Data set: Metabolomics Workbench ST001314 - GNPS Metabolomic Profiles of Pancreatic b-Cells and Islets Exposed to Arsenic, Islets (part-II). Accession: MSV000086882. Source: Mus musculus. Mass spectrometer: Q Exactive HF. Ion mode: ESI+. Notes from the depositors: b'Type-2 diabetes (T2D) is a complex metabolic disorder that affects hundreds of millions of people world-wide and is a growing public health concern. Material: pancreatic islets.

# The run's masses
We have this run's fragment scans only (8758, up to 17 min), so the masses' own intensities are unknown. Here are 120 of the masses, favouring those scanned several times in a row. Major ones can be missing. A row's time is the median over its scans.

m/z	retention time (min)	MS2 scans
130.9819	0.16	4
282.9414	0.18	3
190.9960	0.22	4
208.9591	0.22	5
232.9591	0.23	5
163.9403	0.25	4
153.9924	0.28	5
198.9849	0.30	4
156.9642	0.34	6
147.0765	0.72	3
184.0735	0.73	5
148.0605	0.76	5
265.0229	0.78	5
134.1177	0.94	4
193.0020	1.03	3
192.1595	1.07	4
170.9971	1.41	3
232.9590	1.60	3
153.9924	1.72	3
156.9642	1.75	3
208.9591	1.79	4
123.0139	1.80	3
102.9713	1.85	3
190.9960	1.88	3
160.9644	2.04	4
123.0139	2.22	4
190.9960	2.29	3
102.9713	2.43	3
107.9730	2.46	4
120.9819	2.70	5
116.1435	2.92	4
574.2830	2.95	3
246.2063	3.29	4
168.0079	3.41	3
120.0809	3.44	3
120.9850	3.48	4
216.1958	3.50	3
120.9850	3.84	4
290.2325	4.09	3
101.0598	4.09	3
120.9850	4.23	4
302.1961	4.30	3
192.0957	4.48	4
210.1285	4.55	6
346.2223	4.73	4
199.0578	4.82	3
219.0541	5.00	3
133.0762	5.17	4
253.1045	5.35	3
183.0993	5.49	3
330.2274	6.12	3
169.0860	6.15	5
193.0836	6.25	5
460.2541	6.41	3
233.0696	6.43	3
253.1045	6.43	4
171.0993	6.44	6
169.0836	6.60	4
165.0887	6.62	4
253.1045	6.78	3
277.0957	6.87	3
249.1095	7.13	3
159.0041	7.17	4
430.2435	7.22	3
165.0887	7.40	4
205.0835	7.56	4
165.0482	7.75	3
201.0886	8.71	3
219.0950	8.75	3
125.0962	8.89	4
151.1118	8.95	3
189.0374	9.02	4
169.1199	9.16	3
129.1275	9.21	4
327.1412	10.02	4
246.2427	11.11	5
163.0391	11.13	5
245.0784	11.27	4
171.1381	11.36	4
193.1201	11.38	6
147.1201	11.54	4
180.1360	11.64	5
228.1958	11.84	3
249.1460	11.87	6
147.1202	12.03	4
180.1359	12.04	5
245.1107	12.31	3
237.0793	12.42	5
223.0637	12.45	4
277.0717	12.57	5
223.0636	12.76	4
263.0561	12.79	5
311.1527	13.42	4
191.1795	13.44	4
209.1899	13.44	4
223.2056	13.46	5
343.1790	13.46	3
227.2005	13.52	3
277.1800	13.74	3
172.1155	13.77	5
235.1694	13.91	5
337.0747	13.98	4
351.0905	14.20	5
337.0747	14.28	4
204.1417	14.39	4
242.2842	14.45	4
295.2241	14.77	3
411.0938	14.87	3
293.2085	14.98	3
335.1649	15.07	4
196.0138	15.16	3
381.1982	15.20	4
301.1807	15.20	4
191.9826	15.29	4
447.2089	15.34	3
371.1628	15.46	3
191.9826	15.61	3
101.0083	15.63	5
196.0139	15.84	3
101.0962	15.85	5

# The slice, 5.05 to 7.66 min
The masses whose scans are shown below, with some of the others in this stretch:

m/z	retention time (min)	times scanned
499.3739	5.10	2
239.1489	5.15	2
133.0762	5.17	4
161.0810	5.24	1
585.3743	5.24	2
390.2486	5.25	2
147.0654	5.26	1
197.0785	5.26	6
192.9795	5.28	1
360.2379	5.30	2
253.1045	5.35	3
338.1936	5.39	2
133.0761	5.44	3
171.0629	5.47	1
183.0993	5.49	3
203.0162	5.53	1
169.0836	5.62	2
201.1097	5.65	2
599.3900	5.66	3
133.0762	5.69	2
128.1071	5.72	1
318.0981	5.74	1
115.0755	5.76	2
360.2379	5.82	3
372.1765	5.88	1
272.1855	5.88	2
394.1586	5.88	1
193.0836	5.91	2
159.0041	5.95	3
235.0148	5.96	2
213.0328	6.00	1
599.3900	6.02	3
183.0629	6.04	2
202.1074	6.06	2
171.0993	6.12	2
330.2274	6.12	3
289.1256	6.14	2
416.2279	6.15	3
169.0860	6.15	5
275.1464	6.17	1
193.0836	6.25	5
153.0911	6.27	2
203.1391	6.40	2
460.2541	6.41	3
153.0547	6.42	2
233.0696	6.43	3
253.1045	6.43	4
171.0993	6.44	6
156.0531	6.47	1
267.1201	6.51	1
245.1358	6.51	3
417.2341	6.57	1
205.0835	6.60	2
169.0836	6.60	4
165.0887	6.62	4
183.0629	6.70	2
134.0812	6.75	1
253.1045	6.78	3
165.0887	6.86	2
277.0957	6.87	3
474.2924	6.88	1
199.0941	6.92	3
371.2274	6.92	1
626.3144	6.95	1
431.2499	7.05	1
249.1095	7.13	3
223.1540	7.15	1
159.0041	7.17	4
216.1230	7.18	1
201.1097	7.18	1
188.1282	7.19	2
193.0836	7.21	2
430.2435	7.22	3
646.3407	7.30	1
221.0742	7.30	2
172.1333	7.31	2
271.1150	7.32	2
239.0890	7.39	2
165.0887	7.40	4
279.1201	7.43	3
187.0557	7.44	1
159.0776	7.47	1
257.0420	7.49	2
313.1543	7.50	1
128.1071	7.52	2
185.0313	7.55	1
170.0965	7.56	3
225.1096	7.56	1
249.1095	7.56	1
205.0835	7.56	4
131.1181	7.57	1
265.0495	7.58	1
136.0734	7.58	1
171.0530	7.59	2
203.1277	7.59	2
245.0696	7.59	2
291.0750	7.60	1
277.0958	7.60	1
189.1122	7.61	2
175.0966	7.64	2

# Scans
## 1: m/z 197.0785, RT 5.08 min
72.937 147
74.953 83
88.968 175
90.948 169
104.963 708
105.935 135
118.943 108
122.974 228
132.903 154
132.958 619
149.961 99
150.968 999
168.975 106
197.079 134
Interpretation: Reads as inorganic or metal-containing ion.

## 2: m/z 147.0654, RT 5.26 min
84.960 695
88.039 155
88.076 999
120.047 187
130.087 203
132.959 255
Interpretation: Formula: undetermined. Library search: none.

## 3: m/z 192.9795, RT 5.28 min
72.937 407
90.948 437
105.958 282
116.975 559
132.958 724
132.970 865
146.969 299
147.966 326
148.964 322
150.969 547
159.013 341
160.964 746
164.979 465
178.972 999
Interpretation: Reads as inorganic or metal-containing ion.

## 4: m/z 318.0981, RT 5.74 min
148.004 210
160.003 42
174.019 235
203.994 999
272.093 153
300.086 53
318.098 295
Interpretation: C11H21NNaO6S+; most likely C11H21NO6S as [M+Na]+. No structure assigned. Class: Fatty Acyls.
Assigned peaks: 318.098 = C11H21NNaO6S+ precursor | 272.093 = C10H19NNaO4S+ (CH2O2 lost) | 203.994 = C4H7NNaO5S+ (C7H14O lost)

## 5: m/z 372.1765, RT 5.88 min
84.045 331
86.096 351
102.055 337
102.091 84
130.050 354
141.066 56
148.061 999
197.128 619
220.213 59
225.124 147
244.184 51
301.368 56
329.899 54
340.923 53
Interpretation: C16H26N3O7+; most likely C16H25N3O7 as [M+H]+. No structure assigned. Class: Polypeptides.
Candidates, with the chance of each: CC(C)CC(NC(=O)C1CCC(=O)N1)C(=O)NC(CCC(=O)O)C(=O)O as [M+H]+ (in silico) (0.15) | Glu-Leu-Glu, CC(C)CC(NC(=O)C(N)CCC(=O)O)C(=O)NC(CCC(=O)O)C(=O)O as [M+H-H2O]+ (0.10) | not listed (0.75)
Assigned peaks: 225.124 = C11H17N2O3+ (C5H9NO4 lost) | 197.128 = C10H17N2O2+ (C6H9NO5 lost) | 148.061 = C5H10NO4+ | 141.066 = C6H9N2O2+ | 130.050 = C5H8NO3+ | 102.091 = C5H12NO+ | 102.055 = C4H8NO2+ | 86.096 = C5H12N+ | 84.045 = C4H6NO+

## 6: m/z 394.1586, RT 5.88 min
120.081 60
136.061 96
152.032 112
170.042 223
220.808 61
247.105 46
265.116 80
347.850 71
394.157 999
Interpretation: Appears at about the same time as scan 5, and together they fit one molecule, C16H25N3O7, as [M+H]+ there and [M+Na]+ here. The ion is then C16H25N3NaO7+.
Assigned peaks: 394.157 = C16H25N3NaO7+ precursor | 265.116 = C11H18N2NaO4+ (C5H7NO3 lost) | 247.105 = C11H16N2NaO3+ (C5H9NO4 lost) | 170.042 = C5H9NNaO4+ | 152.032 = C5H7NNaO3+ | 120.081 = C8H10N+

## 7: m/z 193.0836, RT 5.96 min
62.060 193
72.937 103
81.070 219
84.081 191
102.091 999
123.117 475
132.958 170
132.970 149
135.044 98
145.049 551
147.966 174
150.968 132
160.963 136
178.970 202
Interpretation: Reads as inorganic or metal-containing ion. A better scan would help confirm this.

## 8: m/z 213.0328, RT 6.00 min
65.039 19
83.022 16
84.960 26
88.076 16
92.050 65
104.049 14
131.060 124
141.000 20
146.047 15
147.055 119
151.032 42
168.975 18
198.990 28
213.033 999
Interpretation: Best ion formula, uncertain: C8H9N2O3S+.
Candidates for C8H8N2O3S [M+H]+, with the chance of each: 1-methylbenzimidazole-2-sulfonic acid, Cn1c(S(=O)(=O)O)nc2ccccc21 (0.10) | not listed (0.90)
Assigned peaks: 213.033 = C8H9N2O3S+ precursor | 151.032 = C7H7N2S+ (CH2O3 lost) | 147.055 = C8H7N2O+ (H2O2S lost) | 146.047 = C8H6N2O+• | 141.000 = C6H5O2S+ (C2H4N2O lost) | 131.060 = C8H7N2+ (H2O3S lost) | 104.049 = C7H6N+ (CH3NO3S lost) | 92.050 = C6H6N+ (C2H3NO3S lost) | 65.039 = C5H5+ (C3H4N2O3S lost)

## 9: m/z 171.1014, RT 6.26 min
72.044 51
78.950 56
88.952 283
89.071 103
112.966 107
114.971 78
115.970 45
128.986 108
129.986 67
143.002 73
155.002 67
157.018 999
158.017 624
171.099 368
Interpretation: Best ion formula, uncertain: C9H15O3+. The call may need more than this one scan. Some main peaks are unassigned, so the spectrum may be mixed.

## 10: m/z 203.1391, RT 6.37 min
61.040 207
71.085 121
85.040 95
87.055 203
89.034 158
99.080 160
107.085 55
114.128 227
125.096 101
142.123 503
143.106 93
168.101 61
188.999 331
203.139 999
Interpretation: Composition C9H19N2O3+; not identified further.
Assigned peaks: 203.139 = C9H19N2O3+ precursor | 168.101 = C9H14NO2+ (H2O + NH3 lost) | 143.106 = C8H15O2+ (CH4N2O lost) | 142.123 = C8H16NO+ (CH3NO2 lost) | 125.096 = C8H13O+ (CH6N2O2 lost) | 114.128 = C7H16N+ (C2H3NO3 lost) | 107.085 = C8H11+ | 99.080 = C6H11O+ (C3H8N2O2 lost) | 89.034 = C2H5N2O2+ (C7H14O lost) | 87.055 = C3H7N2O+ (C6H12O2 lost) | 85.040 = C3H5N2O+ (C6H14O2 lost) | 71.085 = C5H11+ (C4H8N2O3 lost)

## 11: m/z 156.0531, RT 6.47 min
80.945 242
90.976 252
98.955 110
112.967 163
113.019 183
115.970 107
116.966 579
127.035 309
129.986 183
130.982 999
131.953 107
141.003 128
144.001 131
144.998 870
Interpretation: Formula: undetermined. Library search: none.

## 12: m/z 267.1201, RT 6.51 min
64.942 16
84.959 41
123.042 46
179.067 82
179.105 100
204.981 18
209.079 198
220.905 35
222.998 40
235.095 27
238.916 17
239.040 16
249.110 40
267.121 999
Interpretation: Composition C12H20NaO5+; not identified further.
Assigned peaks: 267.121 = C12H20NaO5+ precursor | 249.110 = C12H18NaO4+ (H2O lost) | 209.079 = C9H14NaO4+ (C3H6O lost) | 179.105 = C9H16NaO2+ (C3H4O3 lost) | 179.067 = C8H12NaO3+ (C4H8O2 lost) | 123.042 = C5H8NaO2+ (C7H12O3 lost)

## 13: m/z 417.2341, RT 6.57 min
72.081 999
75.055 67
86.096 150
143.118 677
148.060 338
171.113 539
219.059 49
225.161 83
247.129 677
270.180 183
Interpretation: C18H33N4O7+; most likely C18H32N4O7 as [M+H]+. No structure assigned. Class: Polypeptides.
Candidates for C18H32N4O7 [M+H]+, with the chance of each: CC(C)CC(NC(=O)CN)C(=O)NC(C(=O)NC(CCC(=O)O)C(=O)O)C(C)C (in silico) (0.10) | CCC(C)C(NC(=O)CN)C(=O)NC(C(=O)NC(CCC(=O)O)C(=O)O)C(C)C (in silico) (0.03) | not listed (0.87)
Assigned peaks: 270.180 = C13H24N3O3+ (C5H9NO4 lost) | 247.129 = C10H19N2O5+ (C8H14N2O2 lost) | 225.161 = C12H21N2O2+ (C6H12N2O5 lost) | 171.113 = C8H15N2O2+ | 148.060 = C5H10NO4+ | 143.118 = C7H15N2O+ | 86.096 = C5H12N+ | 75.055 = C2H7N2O+ | 72.081 = C4H10N+

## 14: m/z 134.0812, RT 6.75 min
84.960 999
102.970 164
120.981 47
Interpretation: Best ion formula, uncertain: C5H12NO3+. The call may need more than this one scan. Some main peaks are unassigned, so the spectrum may be mixed.

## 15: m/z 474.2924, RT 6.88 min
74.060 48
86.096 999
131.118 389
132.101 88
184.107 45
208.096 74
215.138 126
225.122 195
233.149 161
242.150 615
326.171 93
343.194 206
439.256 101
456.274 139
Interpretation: C21H40N5O7+; most likely C21H39N5O7 as [M+H]+. No structure assigned.
Assigned peaks: 326.171 = C15H24N3O5+ (C6H16N2O2 lost) | 242.150 = C11H20N3O3+ | 233.149 = C10H21N2O4+ | 225.122 = C11H17N2O3+ | 184.107 = C8H14N3O2+ | 132.101 = C6H14NO2+ | 131.118 = C6H15N2O+ | 86.096 = C5H12N+ | 74.060 = C3H8NO+

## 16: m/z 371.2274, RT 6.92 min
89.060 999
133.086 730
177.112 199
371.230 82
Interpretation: [M+H]+ of C16H34O9: Octaethylene glycol, OCCOCCOCCOCCOCCOCCOCCOCCO. Class: Organooxygen compounds.
Candidates for C16H34O9 [M+H]+, with the chance of each: Octaethylene glycol, OCCOCCOCCOCCOCCOCCOCCOCCO (0.92) | not listed (0.08)
Assigned peaks: 371.230 = C16H35O9+ precursor | 177.112 = C8H17O4+ from *CCOCCOCCOCCO | 133.086 = C6H13O3+ from *CCOCCOCCO | 89.060 = C4H9O2+ from *CCOCCO

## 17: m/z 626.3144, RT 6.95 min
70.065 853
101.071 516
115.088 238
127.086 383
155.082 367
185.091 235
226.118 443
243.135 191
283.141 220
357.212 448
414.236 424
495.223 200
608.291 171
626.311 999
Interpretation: C27H44N7O10+; most likely C27H43N7O10 as [M+H]+. No structure assigned.
Assigned peaks: 626.311 = C27H44N7O10+ precursor | 357.212 = C15H33O9+ | 283.141 = C12H19N4O4+ | 226.118 = C10H16N3O3+ | 185.091 = C6H11N5O2+• | 155.082 = C7H11N2O2+ | 127.086 = C6H11N2O+ | 101.071 = C4H9N2O+ | 70.065 = C4H8N+

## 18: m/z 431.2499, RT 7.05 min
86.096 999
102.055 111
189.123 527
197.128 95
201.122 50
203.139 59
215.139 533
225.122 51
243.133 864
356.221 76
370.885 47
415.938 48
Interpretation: C19H35N4O7+; most likely C19H34N4O7 as [M+H]+. No structure assigned.
Assigned peaks: 243.133 = C11H19N2O4+ (C8H16N2O3 lost) | 215.139 = C10H19N2O3+ | 203.139 = C9H19N2O3+ | 197.128 = C10H17N2O2+ | 189.123 = C8H17N2O3+ | 102.055 = C4H8NO2+ | 86.096 = C5H12N+

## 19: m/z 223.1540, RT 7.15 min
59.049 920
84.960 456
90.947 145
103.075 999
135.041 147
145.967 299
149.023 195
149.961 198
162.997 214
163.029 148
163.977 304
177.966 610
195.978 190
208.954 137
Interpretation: Tentatively Tetraglyme, COCCOCCOCCOCCOC or a related isomer (C10H22O5, [M+H]+). Some main peaks are unassigned, so the spectrum may be mixed.

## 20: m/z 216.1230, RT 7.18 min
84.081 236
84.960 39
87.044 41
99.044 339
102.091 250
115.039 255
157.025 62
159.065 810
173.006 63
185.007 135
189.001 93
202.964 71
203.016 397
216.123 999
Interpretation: Best ion formula, uncertain: C10H18NO4+. The call may need more than this one scan.
Assigned peaks: 216.123 = C10H18NO4+ precursor | 159.065 = C7H11O4+ (C3H7N lost) | 115.039 = C5H7O3+ (C5H11NO lost) | 102.091 = C5H12NO+ (C5H6O3 lost) | 99.044 = C5H7O2+ (C5H11NO2 lost) | 87.044 = C4H7O2+ (C6H11NO2 lost) | 84.081 = C5H10N+ (C5H8O4 lost)

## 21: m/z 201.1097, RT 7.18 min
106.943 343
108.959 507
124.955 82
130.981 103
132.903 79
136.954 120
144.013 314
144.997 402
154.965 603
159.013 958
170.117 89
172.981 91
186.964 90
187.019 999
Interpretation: Formula: undetermined. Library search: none.

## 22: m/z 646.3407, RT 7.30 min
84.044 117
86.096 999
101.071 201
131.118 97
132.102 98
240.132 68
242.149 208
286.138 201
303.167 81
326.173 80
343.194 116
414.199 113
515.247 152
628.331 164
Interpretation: C27H48N7O11+; most likely C27H47N7O11 as [M+H]+. No structure assigned.
Assigned peaks: 628.331 = C27H46N7O10+ (H2O lost) | 414.199 = C17H28N5O7+ | 326.173 = C16H20N7O+ | 303.167 = C12H23N4O5+ | 286.138 = C10H18N6O4+• | 242.149 = C9H18N6O2+• | 132.102 = C6H14NO2+ | 131.118 = C6H15N2O+ | 101.071 = C4H9N2O+ | 86.096 = C5H12N+ | 84.044 = C4H6NO+

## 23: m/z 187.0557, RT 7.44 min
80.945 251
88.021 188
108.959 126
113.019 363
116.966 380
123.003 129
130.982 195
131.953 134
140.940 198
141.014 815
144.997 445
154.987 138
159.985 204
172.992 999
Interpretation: Neutral losses: C2H6O to 141.014. Formula: undetermined. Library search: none.

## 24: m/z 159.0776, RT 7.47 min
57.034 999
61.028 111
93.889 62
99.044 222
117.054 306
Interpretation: Formula: undetermined. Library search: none.

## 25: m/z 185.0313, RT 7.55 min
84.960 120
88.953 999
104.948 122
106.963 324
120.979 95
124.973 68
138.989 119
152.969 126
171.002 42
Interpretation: Reads as inorganic or metal-containing ion.

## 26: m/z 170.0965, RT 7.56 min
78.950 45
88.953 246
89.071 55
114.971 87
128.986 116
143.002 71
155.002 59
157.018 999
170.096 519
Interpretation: Best ion formula, uncertain: C12H12N+. Some main peaks are unassigned, so the spectrum may be mixed.

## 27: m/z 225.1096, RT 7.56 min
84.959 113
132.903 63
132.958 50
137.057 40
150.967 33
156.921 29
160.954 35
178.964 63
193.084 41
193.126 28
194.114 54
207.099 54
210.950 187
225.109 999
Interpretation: Composition C10H18NaO4+; not identified further. A better scan would help confirm this.

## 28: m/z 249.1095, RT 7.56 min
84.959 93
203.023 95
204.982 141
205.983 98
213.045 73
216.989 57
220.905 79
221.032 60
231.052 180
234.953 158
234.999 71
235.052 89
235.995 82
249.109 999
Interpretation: Best ion formula, uncertain: C12H18NaO4+. Another ion of the same compound would help confirm this.

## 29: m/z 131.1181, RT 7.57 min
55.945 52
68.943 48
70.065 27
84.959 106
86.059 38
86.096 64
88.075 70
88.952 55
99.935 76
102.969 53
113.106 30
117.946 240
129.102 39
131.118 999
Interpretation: Best ion formula, uncertain: C6H15N2O+.

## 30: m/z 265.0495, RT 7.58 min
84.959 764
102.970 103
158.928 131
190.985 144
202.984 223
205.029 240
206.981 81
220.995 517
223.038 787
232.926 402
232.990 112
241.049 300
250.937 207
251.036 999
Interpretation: Neutral losses: C2H2O to 223.038, C2H4O2 to 205.029. Formula: undetermined. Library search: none.

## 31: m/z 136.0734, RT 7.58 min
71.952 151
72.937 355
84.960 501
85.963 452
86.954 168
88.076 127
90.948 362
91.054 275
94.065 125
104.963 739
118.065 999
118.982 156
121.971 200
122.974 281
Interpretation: Reads as inorganic or metal-containing ion.

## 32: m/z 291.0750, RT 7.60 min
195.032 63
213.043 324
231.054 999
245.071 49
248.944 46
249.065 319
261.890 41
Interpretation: Reads as metal adduct ion.

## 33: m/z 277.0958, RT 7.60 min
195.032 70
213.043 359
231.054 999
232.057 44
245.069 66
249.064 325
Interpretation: Reads as metal adduct ion.

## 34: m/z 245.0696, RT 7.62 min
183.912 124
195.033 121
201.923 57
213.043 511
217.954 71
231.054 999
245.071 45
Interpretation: Neutral losses: CH4O to 213.043. Ranked ion formulas (unconfirmed): C7H19O5P2+ 0.18. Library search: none.

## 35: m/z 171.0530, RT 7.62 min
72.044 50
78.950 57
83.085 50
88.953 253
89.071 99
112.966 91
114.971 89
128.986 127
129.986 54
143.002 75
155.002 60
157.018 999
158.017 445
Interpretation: Formula: undetermined. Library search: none.

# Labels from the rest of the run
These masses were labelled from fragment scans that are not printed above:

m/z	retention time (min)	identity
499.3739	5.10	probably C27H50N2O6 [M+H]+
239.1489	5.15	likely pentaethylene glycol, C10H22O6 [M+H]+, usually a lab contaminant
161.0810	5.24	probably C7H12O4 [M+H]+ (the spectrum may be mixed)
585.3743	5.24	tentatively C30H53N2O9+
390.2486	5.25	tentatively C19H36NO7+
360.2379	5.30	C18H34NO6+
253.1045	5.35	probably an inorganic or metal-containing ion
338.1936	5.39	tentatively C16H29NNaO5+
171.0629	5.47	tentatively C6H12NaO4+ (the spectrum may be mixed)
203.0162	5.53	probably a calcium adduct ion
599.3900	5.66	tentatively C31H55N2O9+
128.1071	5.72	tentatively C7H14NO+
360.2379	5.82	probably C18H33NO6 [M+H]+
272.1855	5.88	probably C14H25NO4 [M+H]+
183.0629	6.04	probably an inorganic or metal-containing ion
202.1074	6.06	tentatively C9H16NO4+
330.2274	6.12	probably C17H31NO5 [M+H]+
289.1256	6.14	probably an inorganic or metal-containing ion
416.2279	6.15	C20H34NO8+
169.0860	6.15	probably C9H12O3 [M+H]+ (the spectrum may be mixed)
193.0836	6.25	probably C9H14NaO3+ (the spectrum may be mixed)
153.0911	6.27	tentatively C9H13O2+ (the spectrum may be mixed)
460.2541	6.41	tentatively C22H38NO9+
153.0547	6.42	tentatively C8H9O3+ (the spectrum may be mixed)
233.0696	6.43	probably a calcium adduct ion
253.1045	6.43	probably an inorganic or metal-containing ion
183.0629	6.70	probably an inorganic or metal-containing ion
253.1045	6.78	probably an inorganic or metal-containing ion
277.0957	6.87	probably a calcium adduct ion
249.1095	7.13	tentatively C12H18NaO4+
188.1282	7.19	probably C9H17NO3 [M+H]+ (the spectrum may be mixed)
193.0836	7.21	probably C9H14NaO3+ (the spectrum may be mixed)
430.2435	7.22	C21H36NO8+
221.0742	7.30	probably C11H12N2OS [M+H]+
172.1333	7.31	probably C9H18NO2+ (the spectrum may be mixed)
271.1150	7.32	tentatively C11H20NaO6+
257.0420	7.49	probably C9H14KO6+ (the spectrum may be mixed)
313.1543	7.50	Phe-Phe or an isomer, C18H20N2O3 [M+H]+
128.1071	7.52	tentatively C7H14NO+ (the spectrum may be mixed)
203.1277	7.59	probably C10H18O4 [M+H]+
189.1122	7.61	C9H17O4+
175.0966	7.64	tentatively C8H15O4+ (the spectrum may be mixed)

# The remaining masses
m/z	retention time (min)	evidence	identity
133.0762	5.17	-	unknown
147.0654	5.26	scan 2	unknown
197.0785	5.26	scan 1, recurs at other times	probably an inorganic or metal-containing ion (perhaps background, or a peak's tail)
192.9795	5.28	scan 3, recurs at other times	probably an inorganic or metal-containing ion (perhaps background, or a peak's tail)
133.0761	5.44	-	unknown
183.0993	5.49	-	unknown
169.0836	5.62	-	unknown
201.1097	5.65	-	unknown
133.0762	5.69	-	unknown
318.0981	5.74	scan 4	probably C11H21NO6S [M+Na]+
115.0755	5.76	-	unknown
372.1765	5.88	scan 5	probably C16H25N3O7 [M+H]+
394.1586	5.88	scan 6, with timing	probably [M+Na]+ of the molecule that gives 372.1765 (C16H25N3O7)
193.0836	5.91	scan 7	probably an inorganic or metal-containing ion
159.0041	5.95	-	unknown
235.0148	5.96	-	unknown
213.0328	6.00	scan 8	tentatively C8H9N2O3S+
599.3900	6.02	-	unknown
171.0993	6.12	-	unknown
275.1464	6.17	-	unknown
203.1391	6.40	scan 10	C9H19N2O3+
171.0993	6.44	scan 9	tentatively C9H15O3+ (the spectrum may be mixed)
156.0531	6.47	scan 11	unknown
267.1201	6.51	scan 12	C12H20NaO5+
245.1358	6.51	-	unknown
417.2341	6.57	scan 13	probably C18H32N4O7 [M+H]+
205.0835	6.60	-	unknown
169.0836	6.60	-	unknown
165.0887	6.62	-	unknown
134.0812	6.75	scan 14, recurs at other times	tentatively C5H12NO3+ (the spectrum may be mixed) (perhaps background, or a peak's tail)
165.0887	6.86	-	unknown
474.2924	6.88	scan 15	probably C21H39N5O7 [M+H]+
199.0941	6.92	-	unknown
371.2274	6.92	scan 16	Octaethylene glycol, C16H34O9 [M+H]+, usually a lab contaminant
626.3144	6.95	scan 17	probably C27H43N7O10 [M+H]+
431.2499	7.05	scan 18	probably C19H34N4O7 [M+H]+
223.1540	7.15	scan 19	tentatively Tetraglyme or an isomer, C10H22O5 [M+H]+ (the spectrum may be mixed), usually a lab contaminant
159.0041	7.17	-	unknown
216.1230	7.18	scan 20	tentatively C10H18NO4+
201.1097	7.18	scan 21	unknown
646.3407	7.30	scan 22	probably C27H47N7O11 [M+H]+
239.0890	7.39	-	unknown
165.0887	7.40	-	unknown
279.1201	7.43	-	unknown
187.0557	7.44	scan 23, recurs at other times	unknown (perhaps background, or a peak's tail)
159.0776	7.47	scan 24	unknown
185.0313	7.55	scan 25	probably an inorganic or metal-containing ion
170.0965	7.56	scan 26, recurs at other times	tentatively C12H12N+ (the spectrum may be mixed) (perhaps background, or a peak's tail)
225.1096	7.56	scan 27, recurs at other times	probably C10H18NaO4+ (perhaps background, or a peak's tail)
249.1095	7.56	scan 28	tentatively C12H18NaO4+
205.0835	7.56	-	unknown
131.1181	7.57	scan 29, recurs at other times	tentatively C6H15N2O+ (perhaps background, or a peak's tail)
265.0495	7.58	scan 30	unknown
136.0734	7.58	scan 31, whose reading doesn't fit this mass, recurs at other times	unknown (perhaps background, or a peak's tail)
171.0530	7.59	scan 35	unknown
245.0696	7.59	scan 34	unknown
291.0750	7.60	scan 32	probably a metal adduct ion
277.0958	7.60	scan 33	probably a metal adduct ion

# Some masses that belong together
- At 5.88 min, 2 masses probably come from one molecule, C16H25N3O7: 372.1765 [M+H]+ and 394.1586 [M+Na]+.